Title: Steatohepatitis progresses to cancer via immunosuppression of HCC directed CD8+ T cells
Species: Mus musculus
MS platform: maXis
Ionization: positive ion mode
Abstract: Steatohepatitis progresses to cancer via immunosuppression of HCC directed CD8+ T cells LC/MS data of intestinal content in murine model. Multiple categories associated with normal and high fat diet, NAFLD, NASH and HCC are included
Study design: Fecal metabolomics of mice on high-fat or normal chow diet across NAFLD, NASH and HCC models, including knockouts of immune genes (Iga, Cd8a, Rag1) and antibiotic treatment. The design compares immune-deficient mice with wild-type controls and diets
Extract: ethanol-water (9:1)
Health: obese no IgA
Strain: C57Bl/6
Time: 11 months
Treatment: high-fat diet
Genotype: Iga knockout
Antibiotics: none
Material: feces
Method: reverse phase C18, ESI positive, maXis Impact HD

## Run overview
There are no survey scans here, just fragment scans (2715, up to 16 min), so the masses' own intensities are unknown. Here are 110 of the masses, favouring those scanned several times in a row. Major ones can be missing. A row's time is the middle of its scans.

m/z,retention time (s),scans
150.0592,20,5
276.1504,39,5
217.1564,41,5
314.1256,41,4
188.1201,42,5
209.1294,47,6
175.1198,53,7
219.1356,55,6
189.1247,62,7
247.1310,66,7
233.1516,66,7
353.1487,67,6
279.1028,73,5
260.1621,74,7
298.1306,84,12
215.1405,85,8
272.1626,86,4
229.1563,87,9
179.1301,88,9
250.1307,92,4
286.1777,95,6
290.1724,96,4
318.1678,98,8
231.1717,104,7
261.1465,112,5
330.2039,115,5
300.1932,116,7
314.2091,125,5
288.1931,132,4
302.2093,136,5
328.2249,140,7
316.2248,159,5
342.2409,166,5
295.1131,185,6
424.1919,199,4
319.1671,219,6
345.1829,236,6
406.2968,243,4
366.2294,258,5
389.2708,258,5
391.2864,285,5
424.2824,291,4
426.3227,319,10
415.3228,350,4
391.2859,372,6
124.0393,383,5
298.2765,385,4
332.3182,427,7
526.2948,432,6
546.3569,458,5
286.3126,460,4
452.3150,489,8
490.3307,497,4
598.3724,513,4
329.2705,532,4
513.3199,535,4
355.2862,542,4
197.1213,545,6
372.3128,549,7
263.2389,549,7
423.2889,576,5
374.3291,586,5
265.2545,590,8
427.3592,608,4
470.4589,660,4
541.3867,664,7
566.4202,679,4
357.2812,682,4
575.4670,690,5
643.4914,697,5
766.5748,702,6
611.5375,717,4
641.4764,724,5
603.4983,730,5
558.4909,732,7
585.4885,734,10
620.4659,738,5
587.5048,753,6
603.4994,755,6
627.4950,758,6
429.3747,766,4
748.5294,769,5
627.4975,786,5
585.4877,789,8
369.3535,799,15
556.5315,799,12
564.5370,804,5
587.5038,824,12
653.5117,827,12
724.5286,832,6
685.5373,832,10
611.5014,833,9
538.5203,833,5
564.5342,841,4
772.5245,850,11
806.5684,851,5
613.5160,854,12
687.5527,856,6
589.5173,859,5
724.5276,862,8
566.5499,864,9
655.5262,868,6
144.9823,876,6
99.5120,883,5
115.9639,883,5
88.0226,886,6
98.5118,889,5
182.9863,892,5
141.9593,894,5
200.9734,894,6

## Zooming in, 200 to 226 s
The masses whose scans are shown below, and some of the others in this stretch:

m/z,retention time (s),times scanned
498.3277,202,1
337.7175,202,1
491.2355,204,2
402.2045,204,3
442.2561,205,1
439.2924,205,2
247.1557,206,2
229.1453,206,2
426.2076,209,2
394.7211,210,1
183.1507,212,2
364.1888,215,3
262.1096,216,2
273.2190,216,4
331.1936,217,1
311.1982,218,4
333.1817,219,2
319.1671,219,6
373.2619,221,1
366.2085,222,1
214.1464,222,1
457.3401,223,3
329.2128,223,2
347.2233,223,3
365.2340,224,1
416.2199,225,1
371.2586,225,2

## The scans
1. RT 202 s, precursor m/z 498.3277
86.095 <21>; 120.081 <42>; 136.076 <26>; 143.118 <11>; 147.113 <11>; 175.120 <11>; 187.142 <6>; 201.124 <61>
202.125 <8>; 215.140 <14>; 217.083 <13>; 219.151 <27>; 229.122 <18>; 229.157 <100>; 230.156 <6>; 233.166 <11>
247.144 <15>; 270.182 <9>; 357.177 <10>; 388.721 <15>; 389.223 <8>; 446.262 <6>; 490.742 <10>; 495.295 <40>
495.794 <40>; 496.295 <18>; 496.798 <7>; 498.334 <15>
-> By mass alone: 120.081 C8H10N+, 86.095 C5H12N+. Formula: undetermined. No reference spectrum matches.

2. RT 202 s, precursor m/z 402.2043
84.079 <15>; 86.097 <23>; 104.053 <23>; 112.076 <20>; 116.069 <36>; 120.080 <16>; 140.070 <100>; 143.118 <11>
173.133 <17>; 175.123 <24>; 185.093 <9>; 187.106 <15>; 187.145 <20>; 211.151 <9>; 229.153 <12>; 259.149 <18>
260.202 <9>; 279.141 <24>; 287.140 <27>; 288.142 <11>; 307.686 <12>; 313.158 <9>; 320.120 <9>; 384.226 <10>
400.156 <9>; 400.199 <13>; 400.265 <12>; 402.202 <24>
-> Ion C21H28N3O5+, likely [M+H]+ of C21H27N3O5; structure open. This scan alone may not settle the call.
Peak assignments: 287.140: C16H19N2O3+; 260.202: C17H26NO+; 259.149: C20H19+; 229.153: C11H21N2O3+; 187.145: C9H19N2O2+; 187.106: C8H15N2O3+; 185.093: C8H13N2O3+; 175.123: C11H15N2+; 173.133: C13H17+; 143.118: C7H15N2O+; 140.070: C7H10NO2+; 120.080: C8H10N+; 116.069: C5H10NO2+; 112.076: C6H10NO+; 86.097: C5H12N+

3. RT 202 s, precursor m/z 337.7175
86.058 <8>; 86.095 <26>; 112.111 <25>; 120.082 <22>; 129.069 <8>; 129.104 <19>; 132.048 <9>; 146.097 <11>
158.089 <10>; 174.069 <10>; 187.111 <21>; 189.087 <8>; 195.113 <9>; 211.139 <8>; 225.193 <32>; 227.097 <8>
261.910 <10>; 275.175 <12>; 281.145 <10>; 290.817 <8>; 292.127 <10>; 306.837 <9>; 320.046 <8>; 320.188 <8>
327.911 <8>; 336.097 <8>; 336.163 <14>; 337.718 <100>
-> By mass alone: 129.104 C6H13N2O+, 120.082 C8H10N+, 112.111 C7H14N+, 86.095 C5H12N+. Formula: undetermined. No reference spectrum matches.

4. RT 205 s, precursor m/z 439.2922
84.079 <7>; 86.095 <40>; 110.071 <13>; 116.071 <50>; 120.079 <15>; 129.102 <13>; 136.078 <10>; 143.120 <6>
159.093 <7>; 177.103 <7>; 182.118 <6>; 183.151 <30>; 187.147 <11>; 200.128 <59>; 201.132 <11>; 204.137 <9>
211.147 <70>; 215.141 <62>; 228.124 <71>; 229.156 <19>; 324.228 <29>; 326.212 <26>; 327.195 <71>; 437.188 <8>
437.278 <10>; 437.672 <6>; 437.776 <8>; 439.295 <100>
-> Ion C22H39N4O5+, likely [M+H]+ of C22H38N4O5; structure open. Likely class: Polypeptides.
Peak assignments: 439.295: C22H39N4O5+ precursor; 326.212: C21H28NO2+; 324.228: C17H30N3O3+; 229.156: C11H21N2O3+; 228.124: C11H18NO4+; 215.141: C10H19N2O3+; 211.147: C16H19+; 200.128: C10H18NO3+; 187.147: C14H19+; 182.118: C10H16NO2+; 177.103: C10H13N2O+; 159.093: C10H11N2+; 129.102: C6H13N2O+; 120.079: C8H10N+; 116.071: C5H10NO2+; 110.071: C5H8N3+; 86.095: C5H12N+; 84.079: C5H10N+

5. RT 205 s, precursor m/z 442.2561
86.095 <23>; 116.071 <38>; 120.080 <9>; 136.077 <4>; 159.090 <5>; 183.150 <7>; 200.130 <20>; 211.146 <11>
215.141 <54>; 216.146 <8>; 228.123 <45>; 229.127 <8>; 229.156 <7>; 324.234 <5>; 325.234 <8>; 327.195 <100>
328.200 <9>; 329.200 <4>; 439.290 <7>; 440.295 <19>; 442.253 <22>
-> Tentatively COC(=O)CCC(=O)NC(CC(C)C)C(=O)NC(C(=O)N1CCCC1C(=O)O)C(C)C or a related isomer (C21H35N3O7, [M+H]+). Likely class: Carboxylic acids and derivatives.
Peak assignments: 442.253: C21H36N3O7+ precursor; 229.156: C11H21N2O3+; 228.123: C11H18NO4+; 215.141: C10H19N2O3+; 200.130: C10H18NO3+; 183.150: C10H19N2O+; 159.090: C10H11N2+; 136.077: C8H10NO+; 120.080: C8H10N+; 116.071: C5H10NO2+; 86.095: C5H12N+
Candidates for C21H35N3O7 [M+H]+, with the chance of each: COC(=O)CCC(=O)NC(CC(C)C)C(=O)NC(C(=O)N1CCCC1C(=O)O)C(C)C 0.11; CC(C)CC(NC(=O)CCCC(=O)O)C(=O)NC(C(=O)N1CCCC1C(=O)O)C(C)C (in silico) 0.03; other 0.86

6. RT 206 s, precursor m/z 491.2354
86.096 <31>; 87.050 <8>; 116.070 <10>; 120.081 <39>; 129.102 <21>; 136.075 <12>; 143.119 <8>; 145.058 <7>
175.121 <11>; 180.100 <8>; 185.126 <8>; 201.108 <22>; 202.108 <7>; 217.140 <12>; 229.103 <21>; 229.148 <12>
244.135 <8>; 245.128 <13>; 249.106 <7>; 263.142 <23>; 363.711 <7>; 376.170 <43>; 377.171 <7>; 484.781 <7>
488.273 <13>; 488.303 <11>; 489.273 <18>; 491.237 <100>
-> Best ion formula, uncertain: C24H35N4O5S+. This scan alone may not settle the call.
Peak assignments: 491.237: C24H35N4O5S+ precursor; 376.170: C19H26N3O3S+; 249.106: C13H17N2OS+; 245.128: C14H17N2O2+; 229.148: C10H21N4S+; 202.108: C9H16NO4+; 143.119: C7H15N2O+; 136.075: C8H10NO+; 129.102: C6H13N2O+; 120.081: C8H10N+; 116.070: C5H10NO2+; 86.096: C5H12N+

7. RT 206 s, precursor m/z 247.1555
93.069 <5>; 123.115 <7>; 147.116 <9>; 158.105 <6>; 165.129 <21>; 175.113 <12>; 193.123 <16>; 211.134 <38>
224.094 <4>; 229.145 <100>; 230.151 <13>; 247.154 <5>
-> Ion C12H23O5+, likely [M+H]+ of C12H22O5; structure open.
Peak assignments: 247.154: C12H23O5+ precursor; 229.145: C12H21O4+ (loss of H2O); 211.134: C12H19O3+ (loss of 2 H2O); 193.123: C12H17O2+ (loss of 3 H2O); 175.113: C12H15O+; 165.129: C11H17O+; 147.116: C11H15+; 123.115: C9H15+; 93.069: C7H9+

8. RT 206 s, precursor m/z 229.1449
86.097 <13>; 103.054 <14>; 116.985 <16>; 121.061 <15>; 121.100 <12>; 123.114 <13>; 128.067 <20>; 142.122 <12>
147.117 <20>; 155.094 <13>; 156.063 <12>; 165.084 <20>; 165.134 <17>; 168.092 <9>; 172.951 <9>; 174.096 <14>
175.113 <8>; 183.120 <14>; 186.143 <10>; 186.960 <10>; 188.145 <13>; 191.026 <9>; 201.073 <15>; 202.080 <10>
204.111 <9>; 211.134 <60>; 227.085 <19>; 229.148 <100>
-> Losses from the precursor: H2O to 211.134, 3 H2O to 175.113. By mass alone: 86.097 C5H12N+. Formula: undetermined. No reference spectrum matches.

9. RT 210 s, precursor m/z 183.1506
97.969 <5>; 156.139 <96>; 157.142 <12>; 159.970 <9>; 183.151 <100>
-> Losses from the precursor: HCN to 156.139. Tentative formulas, best first: C10H19N2O+, score 0.18. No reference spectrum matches.

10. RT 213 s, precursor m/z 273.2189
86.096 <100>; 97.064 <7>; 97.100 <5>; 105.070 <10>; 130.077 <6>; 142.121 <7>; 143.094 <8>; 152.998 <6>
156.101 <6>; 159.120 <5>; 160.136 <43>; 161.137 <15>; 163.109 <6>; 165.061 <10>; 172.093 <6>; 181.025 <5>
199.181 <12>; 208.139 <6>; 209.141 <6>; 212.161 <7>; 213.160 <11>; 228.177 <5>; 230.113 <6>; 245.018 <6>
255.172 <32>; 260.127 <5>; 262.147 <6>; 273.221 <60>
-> By mass alone: 97.100 C7H13+, 86.096 C5H12N+. Formula: undetermined. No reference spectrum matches.

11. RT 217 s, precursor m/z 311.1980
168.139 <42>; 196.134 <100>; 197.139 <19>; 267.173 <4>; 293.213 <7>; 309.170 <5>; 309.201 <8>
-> Ion C16H27N2O4+, likely [M+H]+ of C16H26N2O4; structure open. Likely class: Carboxylic acids and derivatives.
Peak assignments: 196.134: C11H18NO2+; 168.139: C10H18NO+
Candidates for C16H26N2O4 [M+H]+, with the chance of each: CC(C)(C)CC(=O)N1CCCC1C(=O)N1CCC(C(=O)O)C1 0.13; CCCCCC(=O)N1CCCC1C(=O)N1CCCC1C(=O)O (in silico) 0.06; other 0.81

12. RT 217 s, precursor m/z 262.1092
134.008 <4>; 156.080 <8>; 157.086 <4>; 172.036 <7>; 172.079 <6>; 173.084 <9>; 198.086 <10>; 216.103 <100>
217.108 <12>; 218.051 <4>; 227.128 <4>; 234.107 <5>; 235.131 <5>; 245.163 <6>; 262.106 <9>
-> Ion C14H16NO4+, likely [M+H]+ of C14H15NO4; structure open.
Peak assignments: 262.106: C14H16NO4+ precursor; 216.103: C13H14NO2+ (loss of CH2O2); 157.086: C8H13O3+; 156.080: C11H10N+

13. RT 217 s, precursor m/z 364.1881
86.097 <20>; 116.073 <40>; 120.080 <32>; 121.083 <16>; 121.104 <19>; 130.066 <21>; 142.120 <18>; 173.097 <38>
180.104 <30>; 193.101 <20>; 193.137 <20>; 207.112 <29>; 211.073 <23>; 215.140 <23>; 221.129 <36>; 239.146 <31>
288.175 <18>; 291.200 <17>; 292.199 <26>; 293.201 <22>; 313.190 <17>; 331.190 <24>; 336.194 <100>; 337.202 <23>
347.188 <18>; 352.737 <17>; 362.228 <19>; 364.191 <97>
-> Losses from the precursor: CO to 336.194. By mass alone: 130.066 C9H8N+, 86.097 C5H12N+. Formula: undetermined. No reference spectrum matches.

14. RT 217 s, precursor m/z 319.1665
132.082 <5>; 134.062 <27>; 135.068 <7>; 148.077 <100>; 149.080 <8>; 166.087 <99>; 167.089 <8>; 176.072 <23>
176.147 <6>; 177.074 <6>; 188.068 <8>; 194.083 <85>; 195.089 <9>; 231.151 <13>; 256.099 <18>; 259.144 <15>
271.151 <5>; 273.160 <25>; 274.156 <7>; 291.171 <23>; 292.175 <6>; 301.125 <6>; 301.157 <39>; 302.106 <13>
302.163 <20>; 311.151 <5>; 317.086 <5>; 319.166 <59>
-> Ion formula C17H23N2O4+; adduct and structure open.
Peak assignments: 319.166: C17H23N2O4+ precursor; 301.157: C17H21N2O3+ (loss of H2O); 291.171: C16H23N2O3+ (loss of CO); 273.160: C16H21N2O2+ (loss of CH2O2); 259.144: C15H19N2O2+ (loss of C2H4O2); 256.099: C15H14NO3+; 231.151: C14H19N2O+ (loss of C3H4O3); 194.083: C10H12NO3+; 176.072: C10H10NO2+; 166.087: C9H12NO2+; 148.077: C9H10NO+; 134.062: C8H8NO+; 132.082: C9H10N+

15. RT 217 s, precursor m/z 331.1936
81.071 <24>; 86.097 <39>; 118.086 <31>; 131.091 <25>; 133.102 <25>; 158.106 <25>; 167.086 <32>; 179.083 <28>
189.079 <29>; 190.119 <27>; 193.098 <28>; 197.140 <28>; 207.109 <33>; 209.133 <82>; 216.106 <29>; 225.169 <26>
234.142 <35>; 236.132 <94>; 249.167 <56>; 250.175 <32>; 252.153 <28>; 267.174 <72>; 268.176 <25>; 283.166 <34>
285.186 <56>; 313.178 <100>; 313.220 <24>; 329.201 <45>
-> Losses from the precursor: CH2O2 to 285.186, CH2O2 + H2O to 267.174. By mass alone: 133.102 C10H13+, 118.086 C5H12NO2+, 86.097 C5H12N+, 81.071 C6H9+. Formula: undetermined. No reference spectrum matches.

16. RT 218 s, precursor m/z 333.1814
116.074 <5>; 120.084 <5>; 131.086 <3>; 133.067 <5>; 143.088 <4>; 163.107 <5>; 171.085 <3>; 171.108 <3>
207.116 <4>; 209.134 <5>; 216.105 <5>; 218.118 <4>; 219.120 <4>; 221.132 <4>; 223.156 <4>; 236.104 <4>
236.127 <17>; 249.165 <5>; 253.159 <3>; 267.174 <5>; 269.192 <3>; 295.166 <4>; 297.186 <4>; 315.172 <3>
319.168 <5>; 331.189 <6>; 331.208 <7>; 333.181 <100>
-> Appears at about the same time as scan 11, and together they fit one molecule, C16H26N2O4, as [M+H]+ there and [M+Na]+ here. That would make the ion C16H26N2NaO4+.

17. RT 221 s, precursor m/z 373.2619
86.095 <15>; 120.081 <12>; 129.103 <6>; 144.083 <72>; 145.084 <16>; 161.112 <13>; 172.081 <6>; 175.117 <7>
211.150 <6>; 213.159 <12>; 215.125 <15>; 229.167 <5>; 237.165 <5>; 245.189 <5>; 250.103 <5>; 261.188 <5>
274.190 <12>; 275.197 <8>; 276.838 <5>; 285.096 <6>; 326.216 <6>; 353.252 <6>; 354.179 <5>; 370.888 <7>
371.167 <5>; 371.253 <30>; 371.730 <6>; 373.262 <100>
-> Ion formula C21H33N4O2+; adduct and structure open. This scan alone may not settle the call.

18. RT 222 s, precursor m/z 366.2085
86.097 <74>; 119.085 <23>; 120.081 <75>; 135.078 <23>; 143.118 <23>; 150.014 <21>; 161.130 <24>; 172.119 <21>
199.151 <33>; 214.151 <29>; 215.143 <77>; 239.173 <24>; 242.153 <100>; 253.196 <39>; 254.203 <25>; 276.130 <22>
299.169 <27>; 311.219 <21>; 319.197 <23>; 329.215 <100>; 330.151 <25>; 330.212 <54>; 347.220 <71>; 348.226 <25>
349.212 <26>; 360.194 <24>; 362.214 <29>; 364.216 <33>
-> By mass alone: 120.081 C8H10N+, 86.097 C5H12N+. Formula: undetermined. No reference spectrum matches.

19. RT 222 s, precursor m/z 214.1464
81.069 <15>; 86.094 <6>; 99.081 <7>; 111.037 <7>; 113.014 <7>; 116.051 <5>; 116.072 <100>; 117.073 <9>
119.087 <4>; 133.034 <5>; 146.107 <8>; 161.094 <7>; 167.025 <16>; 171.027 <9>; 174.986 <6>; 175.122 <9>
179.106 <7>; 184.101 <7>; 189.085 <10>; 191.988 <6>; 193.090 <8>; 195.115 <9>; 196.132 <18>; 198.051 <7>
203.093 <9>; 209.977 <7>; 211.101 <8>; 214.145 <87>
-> Ion C11H20NO3+, likely [M+H]+ of C11H19NO3; structure open. This scan alone may not settle the call.
Peak assignments: 214.145: C11H20NO3+ precursor; 196.132: C11H18NO2+ (loss of H2O); 179.106: C11H15O2+ (loss of H2O + NH3); 116.072: C5H10NO2+ (loss of C6H10O); 116.051: C8H6N+; 99.081: C6H11O+; 81.069: C6H9+

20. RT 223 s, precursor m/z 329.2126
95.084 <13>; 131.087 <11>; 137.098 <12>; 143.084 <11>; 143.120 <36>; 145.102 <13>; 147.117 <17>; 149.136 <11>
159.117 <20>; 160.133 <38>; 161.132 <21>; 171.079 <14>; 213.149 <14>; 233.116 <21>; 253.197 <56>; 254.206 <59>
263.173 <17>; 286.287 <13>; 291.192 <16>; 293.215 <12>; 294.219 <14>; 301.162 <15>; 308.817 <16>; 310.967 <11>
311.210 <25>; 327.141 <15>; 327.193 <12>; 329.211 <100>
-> Best ion formula, uncertain: C21H29O3+.

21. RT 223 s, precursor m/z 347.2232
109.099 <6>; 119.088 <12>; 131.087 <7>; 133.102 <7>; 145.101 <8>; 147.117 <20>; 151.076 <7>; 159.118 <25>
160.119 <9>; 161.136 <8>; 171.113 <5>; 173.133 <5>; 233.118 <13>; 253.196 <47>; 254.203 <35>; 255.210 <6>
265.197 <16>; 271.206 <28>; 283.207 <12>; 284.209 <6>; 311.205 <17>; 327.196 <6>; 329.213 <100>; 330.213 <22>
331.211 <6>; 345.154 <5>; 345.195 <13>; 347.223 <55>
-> Ion formula C21H31O4+; adduct and structure open. Likely class: Steroids and steroid derivatives.
Peak assignments: 347.223: C21H31O4+ precursor; 329.213: C21H29O3+ (loss of H2O); 283.207: C20H27O+ (loss of CH2O2 + H2O); 271.206: C19H27O+ (loss of C2H4O3); 265.197: C20H25+; 255.210: C19H27+ (loss of C2H4O4); 253.196: C19H25+ (loss of C2H6O4); 233.118: C14H17O3+; 173.133: C13H17+; 159.118: C12H15+; 151.076: C9H11O2+; 147.117: C11H15+; 145.101: C11H13+; 133.102: C10H13+; 131.087: C10H11+

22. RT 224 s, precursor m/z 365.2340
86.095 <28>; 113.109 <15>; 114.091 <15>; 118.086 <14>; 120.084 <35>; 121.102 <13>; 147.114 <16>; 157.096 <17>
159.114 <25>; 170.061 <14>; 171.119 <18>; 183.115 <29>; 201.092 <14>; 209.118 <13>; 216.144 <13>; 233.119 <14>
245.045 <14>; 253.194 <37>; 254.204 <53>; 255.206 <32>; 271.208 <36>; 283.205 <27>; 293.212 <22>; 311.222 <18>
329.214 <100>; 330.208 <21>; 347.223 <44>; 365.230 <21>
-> Losses from the precursor: H2O to 347.223. By mass alone: 121.102 C9H13+, 118.086 C5H12NO2+, 113.109 C6H13N2+, 86.095 C5H12N+. Formula: undetermined. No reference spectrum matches.

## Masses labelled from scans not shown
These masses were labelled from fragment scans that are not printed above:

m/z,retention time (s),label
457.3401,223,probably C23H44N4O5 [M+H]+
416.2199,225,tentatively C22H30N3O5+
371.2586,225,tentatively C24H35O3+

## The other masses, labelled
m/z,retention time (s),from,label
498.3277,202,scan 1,unknown
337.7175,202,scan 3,unknown
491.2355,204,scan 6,tentatively C24H35N4O5S+
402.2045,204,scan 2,probably C21H27N3O5 [M+H]+
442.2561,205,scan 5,"tentatively COC(=O)CCC(=O)NC(CC(C)C)C(=O)NC(C(=O)N1CCCC1C(=O)O)C(C)C or an isomer, C21H35N3O7 [M+H]+"
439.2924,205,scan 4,probably C22H38N4O5 [M+H]+
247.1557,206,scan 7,probably C12H22O5 [M+H]+
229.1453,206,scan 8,unknown
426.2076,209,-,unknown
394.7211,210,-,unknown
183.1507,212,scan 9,unknown
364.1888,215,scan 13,unknown
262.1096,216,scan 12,probably C14H15NO4 [M+H]+
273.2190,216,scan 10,unknown
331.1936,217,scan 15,unknown
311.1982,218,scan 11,probably C16H26N2O4 [M+H]+
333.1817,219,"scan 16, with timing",probably [M+Na]+ of the molecule that gives 311.1982 (C16H26N2O4)
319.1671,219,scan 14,C17H23N2O4+
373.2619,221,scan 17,probably C21H33N4O2+
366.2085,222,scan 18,unknown
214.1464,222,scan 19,probably C11H19NO3 [M+H]+
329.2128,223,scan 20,tentatively C21H29O3+
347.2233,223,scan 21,C21H31O4+
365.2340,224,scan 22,unknown

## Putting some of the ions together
- At 218 s, 2 masses probably come from one molecule, C16H26N2O4: 311.1982 [M+H]+ and 333.1817 [M+Na]+.